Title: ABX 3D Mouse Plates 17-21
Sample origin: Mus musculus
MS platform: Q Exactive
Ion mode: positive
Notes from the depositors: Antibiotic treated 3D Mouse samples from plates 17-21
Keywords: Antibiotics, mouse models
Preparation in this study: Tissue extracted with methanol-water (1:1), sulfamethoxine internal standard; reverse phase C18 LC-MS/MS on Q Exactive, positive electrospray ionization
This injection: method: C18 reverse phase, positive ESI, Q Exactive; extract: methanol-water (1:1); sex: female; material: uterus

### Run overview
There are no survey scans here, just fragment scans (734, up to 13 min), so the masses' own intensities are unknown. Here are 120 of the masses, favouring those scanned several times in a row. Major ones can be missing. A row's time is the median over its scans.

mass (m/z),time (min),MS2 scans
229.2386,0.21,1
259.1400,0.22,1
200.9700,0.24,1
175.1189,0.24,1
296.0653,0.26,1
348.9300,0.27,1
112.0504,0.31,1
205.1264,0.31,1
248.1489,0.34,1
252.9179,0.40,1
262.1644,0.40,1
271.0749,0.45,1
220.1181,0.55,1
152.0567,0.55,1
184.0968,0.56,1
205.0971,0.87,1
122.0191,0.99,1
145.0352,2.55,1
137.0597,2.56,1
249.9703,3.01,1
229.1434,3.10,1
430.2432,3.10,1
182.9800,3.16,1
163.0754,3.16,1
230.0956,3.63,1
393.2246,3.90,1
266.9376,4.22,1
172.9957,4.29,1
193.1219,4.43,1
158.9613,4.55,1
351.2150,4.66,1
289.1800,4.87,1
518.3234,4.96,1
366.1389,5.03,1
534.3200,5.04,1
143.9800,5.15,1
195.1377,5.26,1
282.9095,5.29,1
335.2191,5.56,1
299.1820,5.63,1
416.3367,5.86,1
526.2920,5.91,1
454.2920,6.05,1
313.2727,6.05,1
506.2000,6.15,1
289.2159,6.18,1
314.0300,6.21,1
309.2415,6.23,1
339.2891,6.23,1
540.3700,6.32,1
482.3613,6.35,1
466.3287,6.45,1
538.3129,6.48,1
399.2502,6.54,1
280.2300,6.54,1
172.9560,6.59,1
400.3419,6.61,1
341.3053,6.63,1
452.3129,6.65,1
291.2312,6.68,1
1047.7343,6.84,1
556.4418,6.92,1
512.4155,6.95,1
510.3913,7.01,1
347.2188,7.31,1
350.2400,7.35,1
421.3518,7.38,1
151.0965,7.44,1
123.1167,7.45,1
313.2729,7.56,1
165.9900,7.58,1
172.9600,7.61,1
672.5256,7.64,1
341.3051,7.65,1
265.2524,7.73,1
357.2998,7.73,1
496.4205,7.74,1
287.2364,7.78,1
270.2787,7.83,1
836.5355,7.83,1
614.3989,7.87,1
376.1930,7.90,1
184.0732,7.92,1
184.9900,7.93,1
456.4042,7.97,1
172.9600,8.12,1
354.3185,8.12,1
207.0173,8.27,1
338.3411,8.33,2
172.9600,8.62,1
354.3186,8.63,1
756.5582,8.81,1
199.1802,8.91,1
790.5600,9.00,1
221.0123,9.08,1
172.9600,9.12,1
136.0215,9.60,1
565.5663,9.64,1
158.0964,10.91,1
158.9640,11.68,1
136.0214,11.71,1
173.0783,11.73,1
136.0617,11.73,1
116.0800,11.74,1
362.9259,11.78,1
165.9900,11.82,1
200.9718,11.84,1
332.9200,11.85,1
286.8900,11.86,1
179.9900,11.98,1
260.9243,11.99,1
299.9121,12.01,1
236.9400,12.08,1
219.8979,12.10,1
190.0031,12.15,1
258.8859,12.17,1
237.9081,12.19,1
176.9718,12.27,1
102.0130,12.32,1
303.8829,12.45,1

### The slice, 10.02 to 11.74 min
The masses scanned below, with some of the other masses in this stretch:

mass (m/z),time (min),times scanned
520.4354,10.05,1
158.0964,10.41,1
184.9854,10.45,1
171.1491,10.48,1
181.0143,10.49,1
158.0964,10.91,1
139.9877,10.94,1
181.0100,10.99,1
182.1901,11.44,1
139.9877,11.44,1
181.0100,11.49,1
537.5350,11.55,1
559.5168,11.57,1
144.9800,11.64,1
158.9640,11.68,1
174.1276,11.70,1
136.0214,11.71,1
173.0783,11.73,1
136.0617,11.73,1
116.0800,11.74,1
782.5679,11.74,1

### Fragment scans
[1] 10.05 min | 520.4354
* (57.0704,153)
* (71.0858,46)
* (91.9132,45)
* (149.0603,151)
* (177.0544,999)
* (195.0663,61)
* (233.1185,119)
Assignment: Ion C32H58NO4+, likely [M+NH4]+ of C32H54O4; structure open.
Peak assignments: m/z 57.0704 C4H9+; m/z 71.0858 C5H11+; m/z 149.0603 C9H9O2+; m/z 177.0544 C10H9O3+

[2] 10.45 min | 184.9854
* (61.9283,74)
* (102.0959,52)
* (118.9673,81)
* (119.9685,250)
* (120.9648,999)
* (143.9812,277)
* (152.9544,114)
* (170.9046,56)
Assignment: Reads as inorganic or metal-containing ion.

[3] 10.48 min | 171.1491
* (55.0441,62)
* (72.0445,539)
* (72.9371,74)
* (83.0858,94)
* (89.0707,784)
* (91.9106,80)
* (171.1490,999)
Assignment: Ion C9H19N2O+, likely [M+H]+ of C9H18N2O; structure open.
Peak assignments: m/z 72.0445 C3H6NO+ (C6H13N lost); m/z 83.0858 C6H11+ (C3H8N2O lost); m/z 89.0707 C3H9N2O+ (C6H10 lost); m/z 171.1490 C9H19N2O+ precursor
Structure candidates for C9H18N2O [M+H]+, most likely first: 28% 3-Cyclohexyl-1,1-dimethylurea, CN(C)C(=O)NC1CCCCC1; 72% something else

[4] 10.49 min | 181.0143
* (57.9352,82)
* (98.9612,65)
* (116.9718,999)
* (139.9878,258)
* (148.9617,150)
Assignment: Reads as inorganic or metal-containing ion.

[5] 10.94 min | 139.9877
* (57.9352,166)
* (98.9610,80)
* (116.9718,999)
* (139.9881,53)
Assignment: Reads as inorganic or metal-containing ion.

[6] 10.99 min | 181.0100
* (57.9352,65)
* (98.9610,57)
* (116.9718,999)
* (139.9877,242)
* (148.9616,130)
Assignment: Reads as inorganic or metal-containing ion.

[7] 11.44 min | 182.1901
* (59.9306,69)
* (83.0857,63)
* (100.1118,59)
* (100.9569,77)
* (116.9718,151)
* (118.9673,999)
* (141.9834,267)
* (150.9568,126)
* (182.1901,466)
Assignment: Composition C12H24N+; not identified further. Much of the strong signal is not assigned to this ion.

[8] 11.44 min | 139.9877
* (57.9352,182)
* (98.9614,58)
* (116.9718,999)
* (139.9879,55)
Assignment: Reads as inorganic or metal-containing ion.

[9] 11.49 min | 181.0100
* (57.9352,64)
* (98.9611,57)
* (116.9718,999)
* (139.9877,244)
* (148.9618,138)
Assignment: Reads as inorganic or metal-containing ion.

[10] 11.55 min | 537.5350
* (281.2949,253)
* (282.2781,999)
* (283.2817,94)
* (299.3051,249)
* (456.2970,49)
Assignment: Ion C34H69N2O2+, likely [M+H]+ of C34H68N2O2; structure open. Class: Fatty Acyls.
Peak assignments: m/z 281.2949 C18H37N2+; m/z 282.2781 C18H36NO+; m/z 299.3051 C18H39N2O+
Structure candidates for C34H68N2O2 [M+H]+, most likely first: 58% N-[2-(hexadecanoylamino)ethyl]hexadecanamide, CCCCCCCCCCCCCCCC(=O)NCCNC(=O)CCCCCCCCCCCCCCC; 42% something else

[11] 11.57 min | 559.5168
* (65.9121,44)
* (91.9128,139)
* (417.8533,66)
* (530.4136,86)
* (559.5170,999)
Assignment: Elutes with scan 10, and the two masses fit one molecule, C34H68N2O2, as [M+H]+ there and [M+Na]+ here. The ion is then C34H68N2NaO2+.

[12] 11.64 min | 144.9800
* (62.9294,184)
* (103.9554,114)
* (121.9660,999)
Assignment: Reads as inorganic or metal-containing ion. A better scan would help confirm this.

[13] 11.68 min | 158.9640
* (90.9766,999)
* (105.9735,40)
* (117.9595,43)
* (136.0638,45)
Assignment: Reads as salt cluster ion.

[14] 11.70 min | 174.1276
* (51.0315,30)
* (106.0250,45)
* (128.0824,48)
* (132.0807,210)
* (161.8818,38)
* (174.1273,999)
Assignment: Ion C12H16N+, likely [M+H]+ of C12H15N; structure open.
Peak assignments: m/z 132.0807 C9H10N+ (C3H6 lost); m/z 174.1273 C12H16N+ precursor

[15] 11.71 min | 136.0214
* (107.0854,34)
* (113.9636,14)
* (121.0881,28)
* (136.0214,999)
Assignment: Best ion formula, uncertain: C7H6NS+.

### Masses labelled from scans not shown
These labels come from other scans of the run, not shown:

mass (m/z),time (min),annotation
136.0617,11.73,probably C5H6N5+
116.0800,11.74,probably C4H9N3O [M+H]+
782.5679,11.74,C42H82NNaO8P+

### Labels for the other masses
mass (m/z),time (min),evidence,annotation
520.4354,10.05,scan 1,probably C32H54O4 [M+NH4]+
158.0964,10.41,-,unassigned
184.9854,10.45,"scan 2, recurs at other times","probably an inorganic or metal-containing ion (perhaps background, or a peak's tail)"
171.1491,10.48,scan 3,probably C9H18N2O [M+H]+
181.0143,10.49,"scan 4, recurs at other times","probably an inorganic or metal-containing ion (perhaps background, or a peak's tail)"
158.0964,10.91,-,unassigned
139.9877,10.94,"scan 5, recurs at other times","probably an inorganic or metal-containing ion (perhaps background, or a peak's tail)"
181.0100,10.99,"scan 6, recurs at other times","probably an inorganic or metal-containing ion (perhaps background, or a peak's tail)"
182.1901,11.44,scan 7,probably C12H24N+ (the spectrum may be mixed)
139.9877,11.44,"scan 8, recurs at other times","probably an inorganic or metal-containing ion (perhaps background, or a peak's tail)"
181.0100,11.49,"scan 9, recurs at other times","probably an inorganic or metal-containing ion (perhaps background, or a peak's tail)"
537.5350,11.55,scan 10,probably C34H68N2O2 [M+H]+
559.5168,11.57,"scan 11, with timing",probably [M+Na]+ of the molecule that gives 537.5350 (C34H68N2O2)
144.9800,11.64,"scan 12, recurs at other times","probably an inorganic or metal-containing ion (perhaps background, or a peak's tail)"
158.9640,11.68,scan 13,probably a salt cluster ion
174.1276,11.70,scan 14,probably C12H15N [M+H]+
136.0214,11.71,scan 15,tentatively C7H6NS+
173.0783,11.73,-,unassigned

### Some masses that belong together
- At 11.55 min, 2 masses probably come from one molecule, C34H68N2O2: 537.5350 [M+H]+ and 559.5168 [M+Na]+.